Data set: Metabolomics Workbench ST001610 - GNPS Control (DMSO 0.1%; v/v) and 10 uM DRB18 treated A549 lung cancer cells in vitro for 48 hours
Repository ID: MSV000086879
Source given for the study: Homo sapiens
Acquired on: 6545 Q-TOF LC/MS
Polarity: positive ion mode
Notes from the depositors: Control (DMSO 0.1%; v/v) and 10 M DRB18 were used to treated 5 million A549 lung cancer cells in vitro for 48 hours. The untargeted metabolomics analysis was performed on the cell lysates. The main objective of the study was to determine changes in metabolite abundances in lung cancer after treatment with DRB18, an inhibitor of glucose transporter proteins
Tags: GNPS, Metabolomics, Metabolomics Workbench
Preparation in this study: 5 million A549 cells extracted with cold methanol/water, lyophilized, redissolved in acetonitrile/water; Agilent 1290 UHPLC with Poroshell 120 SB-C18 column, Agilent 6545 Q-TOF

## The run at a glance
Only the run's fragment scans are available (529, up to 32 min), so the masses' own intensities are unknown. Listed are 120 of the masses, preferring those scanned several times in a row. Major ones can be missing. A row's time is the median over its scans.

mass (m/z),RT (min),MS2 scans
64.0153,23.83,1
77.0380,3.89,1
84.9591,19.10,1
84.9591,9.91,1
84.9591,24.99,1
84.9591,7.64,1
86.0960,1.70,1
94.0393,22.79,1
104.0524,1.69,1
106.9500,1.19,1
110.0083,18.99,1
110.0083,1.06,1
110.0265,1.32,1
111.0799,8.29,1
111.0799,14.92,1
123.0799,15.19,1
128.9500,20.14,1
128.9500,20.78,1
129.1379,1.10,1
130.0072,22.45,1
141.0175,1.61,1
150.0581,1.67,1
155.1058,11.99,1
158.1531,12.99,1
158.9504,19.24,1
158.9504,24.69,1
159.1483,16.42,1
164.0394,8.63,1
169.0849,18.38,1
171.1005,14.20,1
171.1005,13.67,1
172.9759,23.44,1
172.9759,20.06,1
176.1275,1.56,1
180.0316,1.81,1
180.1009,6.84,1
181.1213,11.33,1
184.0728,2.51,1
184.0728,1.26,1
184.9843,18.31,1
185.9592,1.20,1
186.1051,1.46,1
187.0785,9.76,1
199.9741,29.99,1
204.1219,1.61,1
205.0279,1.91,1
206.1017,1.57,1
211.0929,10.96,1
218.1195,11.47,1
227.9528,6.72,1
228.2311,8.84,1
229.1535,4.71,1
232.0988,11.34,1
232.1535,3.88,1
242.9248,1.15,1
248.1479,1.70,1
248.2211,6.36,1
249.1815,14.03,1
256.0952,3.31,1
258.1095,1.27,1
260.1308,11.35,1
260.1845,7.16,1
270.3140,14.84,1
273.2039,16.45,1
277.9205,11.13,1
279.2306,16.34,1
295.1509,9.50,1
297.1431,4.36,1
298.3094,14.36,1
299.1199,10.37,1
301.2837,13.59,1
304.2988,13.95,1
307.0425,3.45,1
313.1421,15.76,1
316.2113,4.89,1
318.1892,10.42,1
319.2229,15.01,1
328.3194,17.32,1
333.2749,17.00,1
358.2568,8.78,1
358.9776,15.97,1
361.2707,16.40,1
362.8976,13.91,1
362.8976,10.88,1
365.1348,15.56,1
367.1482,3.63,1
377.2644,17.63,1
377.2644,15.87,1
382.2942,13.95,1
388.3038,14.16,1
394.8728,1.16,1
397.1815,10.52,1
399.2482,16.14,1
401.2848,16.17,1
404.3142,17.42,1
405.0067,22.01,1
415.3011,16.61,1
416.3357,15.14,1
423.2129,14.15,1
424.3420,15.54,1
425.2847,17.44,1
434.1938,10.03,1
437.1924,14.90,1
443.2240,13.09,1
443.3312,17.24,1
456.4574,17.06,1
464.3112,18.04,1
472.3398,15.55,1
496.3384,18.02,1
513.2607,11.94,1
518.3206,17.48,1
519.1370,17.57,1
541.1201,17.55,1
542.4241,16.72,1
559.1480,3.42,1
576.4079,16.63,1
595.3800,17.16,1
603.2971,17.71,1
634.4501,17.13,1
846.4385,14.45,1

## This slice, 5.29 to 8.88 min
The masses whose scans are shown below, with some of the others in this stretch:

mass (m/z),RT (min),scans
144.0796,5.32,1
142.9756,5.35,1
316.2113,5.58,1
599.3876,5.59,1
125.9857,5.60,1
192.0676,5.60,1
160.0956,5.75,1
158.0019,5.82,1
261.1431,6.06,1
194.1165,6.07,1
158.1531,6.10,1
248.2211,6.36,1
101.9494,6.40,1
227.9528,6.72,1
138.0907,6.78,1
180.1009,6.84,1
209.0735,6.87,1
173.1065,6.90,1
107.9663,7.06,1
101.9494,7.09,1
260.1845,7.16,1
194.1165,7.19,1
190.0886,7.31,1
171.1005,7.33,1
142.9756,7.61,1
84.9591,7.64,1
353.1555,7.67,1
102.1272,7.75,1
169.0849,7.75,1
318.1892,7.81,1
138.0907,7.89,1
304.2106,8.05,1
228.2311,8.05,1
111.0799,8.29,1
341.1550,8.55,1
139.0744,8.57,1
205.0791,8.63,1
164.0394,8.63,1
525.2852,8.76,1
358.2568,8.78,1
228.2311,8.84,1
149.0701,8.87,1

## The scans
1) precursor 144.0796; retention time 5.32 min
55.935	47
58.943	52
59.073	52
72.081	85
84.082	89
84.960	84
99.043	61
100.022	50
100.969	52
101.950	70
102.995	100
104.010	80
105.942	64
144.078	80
No confident match or formula.

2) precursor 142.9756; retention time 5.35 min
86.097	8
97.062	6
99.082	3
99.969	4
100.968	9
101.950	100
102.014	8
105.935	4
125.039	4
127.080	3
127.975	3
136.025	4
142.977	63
Reads as inorganic or metal-containing ion. Estimated probability 0.80.

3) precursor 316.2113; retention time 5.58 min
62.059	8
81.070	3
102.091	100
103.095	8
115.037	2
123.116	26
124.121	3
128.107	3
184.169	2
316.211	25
C16H30NO5+; most likely C16H29NO5 as [M+H]+. No structure assigned. Estimated probability 0.91. Class: Fatty Acyls.
Structure candidates for C16H29NO5 [M+H]+, most likely first:
- COC(=O)CCC(=O)OCCN1C(C)(C)CC(O)CC1(C)C: 11%
- CC1(C)CC(OC(=O)CCCC(=O)O)CC(C)(C)N1CCO (in silico): 3%
- COC(=O)CCC(=O)OC1CC(C)(C)N(CCO)C(C)(C)C1 (in silico): 3%
- not listed: 83%
Annotated peaks:
- 62.059 C2H8NO+
- 102.091 C5H12NO+
- 123.116 C9H15+
- 316.211 C16H30NO5+ (precursor)

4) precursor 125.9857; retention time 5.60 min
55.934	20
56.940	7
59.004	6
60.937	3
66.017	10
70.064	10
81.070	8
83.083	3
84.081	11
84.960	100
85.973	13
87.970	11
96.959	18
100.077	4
Reads as inorganic or metal-containing ion. Estimated probability 0.80.

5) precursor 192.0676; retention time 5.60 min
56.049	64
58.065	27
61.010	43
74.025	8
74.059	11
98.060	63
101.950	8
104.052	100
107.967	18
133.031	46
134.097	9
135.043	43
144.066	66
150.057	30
C7H13NO3S, [M+H]+: N-acetyl-dl-methionine or an isomer (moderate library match). N(C(C)=O)C(CCSC)C(=O)O Ambiguous: CCCC(=O)NC(CS)C(=O)O fits too. Compound class: Carboxylic acids and derivatives.
Annotated peaks:
- 56.049 C3H6N+
- 61.010 C2H5S+
- 98.060 C5H8NO+ (C2H6O2S lost)
- 104.052 C4H10NS+ (C3H4O3 lost)
- 133.031 C5H9O2S+ (C2H5NO lost)
- 144.066 C6H10NO3+ (CH4S lost)
- 150.057 C5H12NO2S+ (C2H2O lost)

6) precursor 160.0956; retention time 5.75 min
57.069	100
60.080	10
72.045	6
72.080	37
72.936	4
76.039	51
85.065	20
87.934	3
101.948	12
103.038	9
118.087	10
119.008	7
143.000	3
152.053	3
C7H14NO3+; most likely C7H13NO3 as [M+H]+. No structure assigned. Estimated probability 0.94. Class: Carboxylic acids and derivatives.
Structure candidates for C7H13NO3 [M+H]+, most likely first:
- Gly-C5:0, CCCCC(=O)NCC(=O)O: 20%
- Isovalerylglycine, CC(C)CC(=O)NCC(=O)O: 8%
- not listed: 72%
Annotated peaks:
- 57.069 C4H9+
- 60.080 C3H10N+
- 72.045 C3H6NO+ (C4H8O2 lost)
- 72.080 C4H10N+ (C3H4O3 lost)
- 76.039 C2H6NO2+ (C5H8O lost)
- 85.065 C5H9O+ (C2H5NO2 lost)
- 103.038 C4H7O3+ (C3H7N lost)
- 118.087 C5H12NO2+ (C2H2O lost)

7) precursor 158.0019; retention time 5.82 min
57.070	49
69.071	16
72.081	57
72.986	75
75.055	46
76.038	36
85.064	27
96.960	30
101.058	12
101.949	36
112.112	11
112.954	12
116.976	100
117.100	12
Unassigned.

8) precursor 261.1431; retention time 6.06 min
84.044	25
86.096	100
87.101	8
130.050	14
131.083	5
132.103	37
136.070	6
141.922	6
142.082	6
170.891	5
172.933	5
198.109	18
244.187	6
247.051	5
Candidate ion formulas, none certain: C11H21N2O5+ 0.78. Top candidate: [M+H]+ of C11H20N2O5. If C11H21N2O5+: assigned product ions: 132.103 C6H14NO2+, 130.050 C5H8NO3+, 86.096 C5H12N+, 84.044 C4H6NO+. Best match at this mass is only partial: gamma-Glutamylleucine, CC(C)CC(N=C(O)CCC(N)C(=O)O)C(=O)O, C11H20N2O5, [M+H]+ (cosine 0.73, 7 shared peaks).

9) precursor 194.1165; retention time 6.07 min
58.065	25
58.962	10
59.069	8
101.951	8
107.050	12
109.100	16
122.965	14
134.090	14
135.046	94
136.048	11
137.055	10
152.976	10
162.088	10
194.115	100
Fragments with one fitting formula: 107.050 C7H7O+, 58.065 C3H8N+.

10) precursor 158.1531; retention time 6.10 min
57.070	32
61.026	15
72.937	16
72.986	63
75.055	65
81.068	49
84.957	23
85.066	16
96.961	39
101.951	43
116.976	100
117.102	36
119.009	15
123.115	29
Best ion formula, uncertain: C9H20NO+. Some main peaks are unassigned, so the spectrum may be mixed.

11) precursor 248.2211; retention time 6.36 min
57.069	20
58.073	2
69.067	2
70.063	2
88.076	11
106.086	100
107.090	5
C13H30NO3+; most likely C13H29NO3 as [M+H]+. No structure assigned. Estimated probability 0.82. Class: Organonitrogen compounds.
Annotated peaks:
- 57.069 C4H9+
- 88.076 C4H10NO+
- 106.086 C4H12NO2+

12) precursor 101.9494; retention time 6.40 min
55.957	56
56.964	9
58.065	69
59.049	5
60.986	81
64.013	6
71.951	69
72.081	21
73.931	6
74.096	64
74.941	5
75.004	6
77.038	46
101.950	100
No confident match or formula.

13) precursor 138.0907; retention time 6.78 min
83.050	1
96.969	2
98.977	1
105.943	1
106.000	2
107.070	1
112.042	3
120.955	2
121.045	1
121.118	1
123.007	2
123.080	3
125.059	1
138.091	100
Best ion formula, uncertain: C8H12NO+.

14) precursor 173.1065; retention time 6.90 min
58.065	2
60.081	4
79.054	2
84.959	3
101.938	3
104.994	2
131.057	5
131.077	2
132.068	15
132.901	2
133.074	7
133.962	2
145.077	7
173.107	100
Ion formula C11H13N2+; adduct and structure open.

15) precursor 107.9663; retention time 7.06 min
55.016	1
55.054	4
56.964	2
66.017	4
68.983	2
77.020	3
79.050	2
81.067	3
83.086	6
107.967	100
Not annotated.

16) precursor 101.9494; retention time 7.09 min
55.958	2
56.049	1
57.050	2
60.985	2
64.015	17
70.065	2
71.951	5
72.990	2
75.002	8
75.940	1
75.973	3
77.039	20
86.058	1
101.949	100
Unknown.

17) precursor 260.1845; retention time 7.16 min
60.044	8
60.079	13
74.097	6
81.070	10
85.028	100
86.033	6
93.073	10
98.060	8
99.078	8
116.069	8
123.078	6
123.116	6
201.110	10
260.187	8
Ion formula C13H26NO4+; adduct and structure open. Estimated probability 0.99. Class: Fatty Acyls.
Annotated peaks:
- 60.044 C2H6NO+
- 74.097 C4H12N+
- 81.070 C6H9+
- 85.028 C4H5O2+
- 98.060 C5H8NO+
- 116.069 C5H10NO2+
- 123.116 C9H15+
- 201.110 C10H17O4+ (C3H9N lost)
- 260.187 C13H26NO4+ (precursor)

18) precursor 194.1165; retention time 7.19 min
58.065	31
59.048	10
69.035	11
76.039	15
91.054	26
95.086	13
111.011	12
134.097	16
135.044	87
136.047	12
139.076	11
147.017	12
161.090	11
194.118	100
C11H16NO2+; most likely C11H15NO2 as [M+H]+. No structure assigned. Estimated probability 0.82.
Annotated peaks:
- 58.065 C3H8N+
- 59.048 C3H7O+
- 69.035 C4H5O+
- 76.039 C2H6NO2+
- 91.054 C7H7+
- 95.086 C7H11+ (C4H5NO2 lost)
- 134.097 C9H12N+ (C2H4O2 lost)
- 135.044 C8H7O2+ (C3H9N lost)
- 139.076 C8H11O2+ (C3H5N lost)
- 194.118 C11H16NO2+ (precursor)

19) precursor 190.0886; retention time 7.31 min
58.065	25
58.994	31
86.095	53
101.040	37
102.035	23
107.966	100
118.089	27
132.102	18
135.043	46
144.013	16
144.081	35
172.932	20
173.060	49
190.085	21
Fragments with one fitting formula: 86.095 C5H12N+, 58.065 C3H8N+.

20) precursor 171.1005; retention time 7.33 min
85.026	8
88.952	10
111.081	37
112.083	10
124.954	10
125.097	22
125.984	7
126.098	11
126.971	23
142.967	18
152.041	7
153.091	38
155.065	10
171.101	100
C9H15O3+; most likely C9H14O3 as [M+H]+. No structure assigned.

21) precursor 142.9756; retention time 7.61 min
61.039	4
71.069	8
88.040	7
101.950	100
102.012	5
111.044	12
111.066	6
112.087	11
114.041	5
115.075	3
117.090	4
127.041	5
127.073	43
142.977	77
Reads as inorganic or metal-containing ion. A better scan would help confirm this. Estimated probability 0.69.

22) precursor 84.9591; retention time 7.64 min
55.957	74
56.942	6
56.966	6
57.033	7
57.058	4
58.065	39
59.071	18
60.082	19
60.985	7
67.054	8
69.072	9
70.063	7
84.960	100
Reads as inorganic or metal-containing ion. Estimated probability 0.80.

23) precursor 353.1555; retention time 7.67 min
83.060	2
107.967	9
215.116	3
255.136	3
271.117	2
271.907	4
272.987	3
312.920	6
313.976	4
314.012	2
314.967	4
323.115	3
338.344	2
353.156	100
Fragments with one fitting formula: 83.060 C4H7N2+.

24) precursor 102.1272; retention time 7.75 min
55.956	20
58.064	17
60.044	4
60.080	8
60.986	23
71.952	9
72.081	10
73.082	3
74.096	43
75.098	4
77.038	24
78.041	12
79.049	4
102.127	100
C6H16N+; most likely C6H15N as [M+H]+. No structure assigned.

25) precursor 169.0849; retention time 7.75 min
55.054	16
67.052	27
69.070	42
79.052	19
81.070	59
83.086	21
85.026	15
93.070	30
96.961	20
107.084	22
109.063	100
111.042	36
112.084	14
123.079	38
C9H13O3+; most likely C9H12O3 as [M+H]+. No structure assigned. Estimated probability 0.78.
Annotated peaks:
- 55.054 C4H7+
- 69.070 C5H9+
- 81.070 C6H9+ (C3H4O3 lost)
- 83.086 C6H11+ (C3H2O3 lost)
- 93.070 C7H9+ (C2H4O3 lost)
- 109.063 C7H9O+ (C2H4O2 lost)
- 123.079 C8H11O+ (CH2O2 lost)

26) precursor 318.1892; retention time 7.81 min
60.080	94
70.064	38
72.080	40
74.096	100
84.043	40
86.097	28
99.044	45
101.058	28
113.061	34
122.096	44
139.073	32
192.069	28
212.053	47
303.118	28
Best ion formula, uncertain: C15H28NO6+. The call may need more than this one scan.

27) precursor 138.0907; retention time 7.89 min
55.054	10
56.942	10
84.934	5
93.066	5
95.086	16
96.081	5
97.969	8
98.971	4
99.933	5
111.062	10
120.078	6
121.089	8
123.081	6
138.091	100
C8H12NO+; most likely C8H11NO as [M+H]+. No structure assigned.

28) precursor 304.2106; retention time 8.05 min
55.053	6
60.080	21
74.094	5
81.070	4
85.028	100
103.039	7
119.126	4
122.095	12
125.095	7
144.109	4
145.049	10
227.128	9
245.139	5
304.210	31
CAR 8:0;O, C15H29NO5, [M+H]+; acylcarnitine by its class-specific fragments. The places of the oxygens and of any double bond are not determined.
Annotated peaks:
- 55.053 C4H7+
- 60.080 C3H10N+
- 81.070 C6H9+
- 85.028 C4H5O2+
- 103.039 C4H7O3+
- 125.095 C8H13O+
- 145.049 C6H9O4+
- 227.128 C12H19O4+
- 245.139 C12H21O5+ (C3H9N lost)
- 304.210 C15H30NO5+ (precursor)

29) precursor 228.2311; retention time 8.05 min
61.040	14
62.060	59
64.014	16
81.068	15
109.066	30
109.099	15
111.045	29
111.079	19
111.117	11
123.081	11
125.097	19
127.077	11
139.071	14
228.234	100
Best ion formula, uncertain: C14H30NO+.

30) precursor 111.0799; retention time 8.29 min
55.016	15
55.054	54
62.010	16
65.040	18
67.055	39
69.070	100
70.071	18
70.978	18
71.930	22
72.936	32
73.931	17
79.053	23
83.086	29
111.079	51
Ion formula C7H11O+; adduct and structure open. Estimated probability 0.98.
Annotated peaks:
- 55.054 C4H7+ (C3H4O lost)
- 67.055 C5H7+ (C2H4O lost)
- 69.070 C5H9+ (C2H2O lost)
- 79.053 C6H7+ (CH4O lost)
- 83.086 C6H11+ (CO lost)
- 111.079 C7H11O+ (precursor)

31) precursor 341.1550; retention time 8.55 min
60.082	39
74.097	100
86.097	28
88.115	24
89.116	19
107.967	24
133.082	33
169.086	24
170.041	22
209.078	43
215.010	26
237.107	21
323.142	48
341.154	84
Fragments with one fitting formula: 86.097 C5H12N+, 74.097 C4H12N+, 60.082 C3H10N+.

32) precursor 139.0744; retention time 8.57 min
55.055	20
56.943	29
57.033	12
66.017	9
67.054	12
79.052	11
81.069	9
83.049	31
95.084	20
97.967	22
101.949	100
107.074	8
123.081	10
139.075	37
Best ion formula, uncertain: C8H11O2+. Some main peaks are unassigned, so the spectrum may be mixed.

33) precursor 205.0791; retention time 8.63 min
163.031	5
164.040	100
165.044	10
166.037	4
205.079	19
C11H13N2S+; most likely C11H12N2S as [M+H]+. No structure assigned. Estimated probability 0.77.
Structure candidates for C11H12N2S [M+H]+, most likely first:
- 1-methyl-2-prop-2-enylsulfanylbenzimidazole, C=CCSc1nc2ccccc2n1C: 21%
- not listed: 79%

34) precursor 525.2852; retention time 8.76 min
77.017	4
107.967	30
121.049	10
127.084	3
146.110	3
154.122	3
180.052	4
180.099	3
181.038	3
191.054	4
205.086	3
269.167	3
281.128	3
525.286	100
Best ion formula, uncertain: C22H46NaO12+. Another ion of the same compound would help confirm this.

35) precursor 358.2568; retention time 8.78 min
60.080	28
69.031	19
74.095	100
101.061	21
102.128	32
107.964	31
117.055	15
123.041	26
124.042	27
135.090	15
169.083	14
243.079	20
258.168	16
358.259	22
Best ion formula, uncertain: C19H36NO5+. Estimated probability 0.53.
Annotated peaks:
- 60.080 C3H10N+
- 74.095 C4H12N+
- 101.061 C5H9O2+
- 102.128 C6H16N+
- 117.055 C5H9O3+
- 258.168 C13H24NO4+
- 358.259 C19H36NO5+ (precursor)

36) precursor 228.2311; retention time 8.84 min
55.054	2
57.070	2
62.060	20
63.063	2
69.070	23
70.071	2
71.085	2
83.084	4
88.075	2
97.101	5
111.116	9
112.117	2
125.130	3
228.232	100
C14H30NO+; most likely C14H29NO as [M+H]+. No structure assigned. Estimated probability 0.94.
Annotated peaks:
- 55.054 C4H7+
- 57.070 C4H9+
- 62.060 C2H8NO+
- 69.070 C5H9+
- 71.085 C5H11+
- 83.084 C6H11+
- 88.075 C4H10NO+
- 97.101 C7H13+
- 111.116 C8H15+
- 228.232 C14H30NO+ (precursor)

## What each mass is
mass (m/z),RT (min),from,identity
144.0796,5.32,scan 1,unlabelled
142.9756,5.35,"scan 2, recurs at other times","probably an inorganic or metal-containing ion (perhaps background, or a peak's tail)"
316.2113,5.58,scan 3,probably C16H29NO5 [M+H]+
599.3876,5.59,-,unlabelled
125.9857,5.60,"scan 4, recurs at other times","probably an inorganic or metal-containing ion (perhaps background, or a peak's tail)"
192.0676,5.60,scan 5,"tentatively N-acetyl-dl-methionine or an isomer, C7H13NO3S [M+H]+"
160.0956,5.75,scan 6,probably C7H13NO3 [M+H]+
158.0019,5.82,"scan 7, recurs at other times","unlabelled (perhaps background, or a peak's tail)"
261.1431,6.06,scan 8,unlabelled
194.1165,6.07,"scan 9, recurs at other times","unlabelled (perhaps background, or a peak's tail)"
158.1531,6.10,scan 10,tentatively C9H20NO+ (the spectrum may be mixed)
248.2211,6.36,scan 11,probably C13H29NO3 [M+H]+
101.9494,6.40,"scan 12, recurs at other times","unlabelled (perhaps background, or a peak's tail)"
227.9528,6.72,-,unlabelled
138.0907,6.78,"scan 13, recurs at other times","tentatively C8H12NO+ (perhaps background, or a peak's tail)"
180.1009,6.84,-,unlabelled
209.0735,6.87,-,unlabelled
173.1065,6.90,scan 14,probably C11H13N2+
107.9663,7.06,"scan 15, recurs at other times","unlabelled (perhaps background, or a peak's tail)"
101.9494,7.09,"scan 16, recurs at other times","unlabelled (perhaps background, or a peak's tail)"
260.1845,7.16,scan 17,C13H26NO4+
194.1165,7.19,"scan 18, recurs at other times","probably C11H15NO2 [M+H]+ (perhaps background, or a peak's tail)"
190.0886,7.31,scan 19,unlabelled
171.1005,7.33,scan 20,probably C9H14O3 [M+H]+
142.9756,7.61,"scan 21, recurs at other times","probably an inorganic or metal-containing ion (perhaps background, or a peak's tail)"
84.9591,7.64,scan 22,probably an inorganic or metal-containing ion
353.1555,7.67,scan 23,unlabelled
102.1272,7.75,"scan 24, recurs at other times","probably C6H15N [M+H]+ (perhaps background, or a peak's tail)"
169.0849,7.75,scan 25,probably C9H12O3 [M+H]+
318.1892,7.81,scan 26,tentatively C15H28NO6+
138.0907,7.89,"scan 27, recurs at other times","probably C8H11NO [M+H]+ (perhaps background, or a peak's tail)"
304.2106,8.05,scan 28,"CAR 8:0;O, C15H29NO5 [M+H]+"
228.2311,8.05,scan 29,tentatively C14H30NO+
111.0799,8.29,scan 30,C7H11O+
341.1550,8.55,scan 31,unlabelled
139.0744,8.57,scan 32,tentatively C8H11O2+ (the spectrum may be mixed)
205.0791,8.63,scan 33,probably C11H12N2S [M+H]+
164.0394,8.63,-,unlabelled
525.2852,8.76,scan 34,tentatively C22H46NaO12+
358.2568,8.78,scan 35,tentatively C19H36NO5+
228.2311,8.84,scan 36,probably C14H29NO [M+H]+
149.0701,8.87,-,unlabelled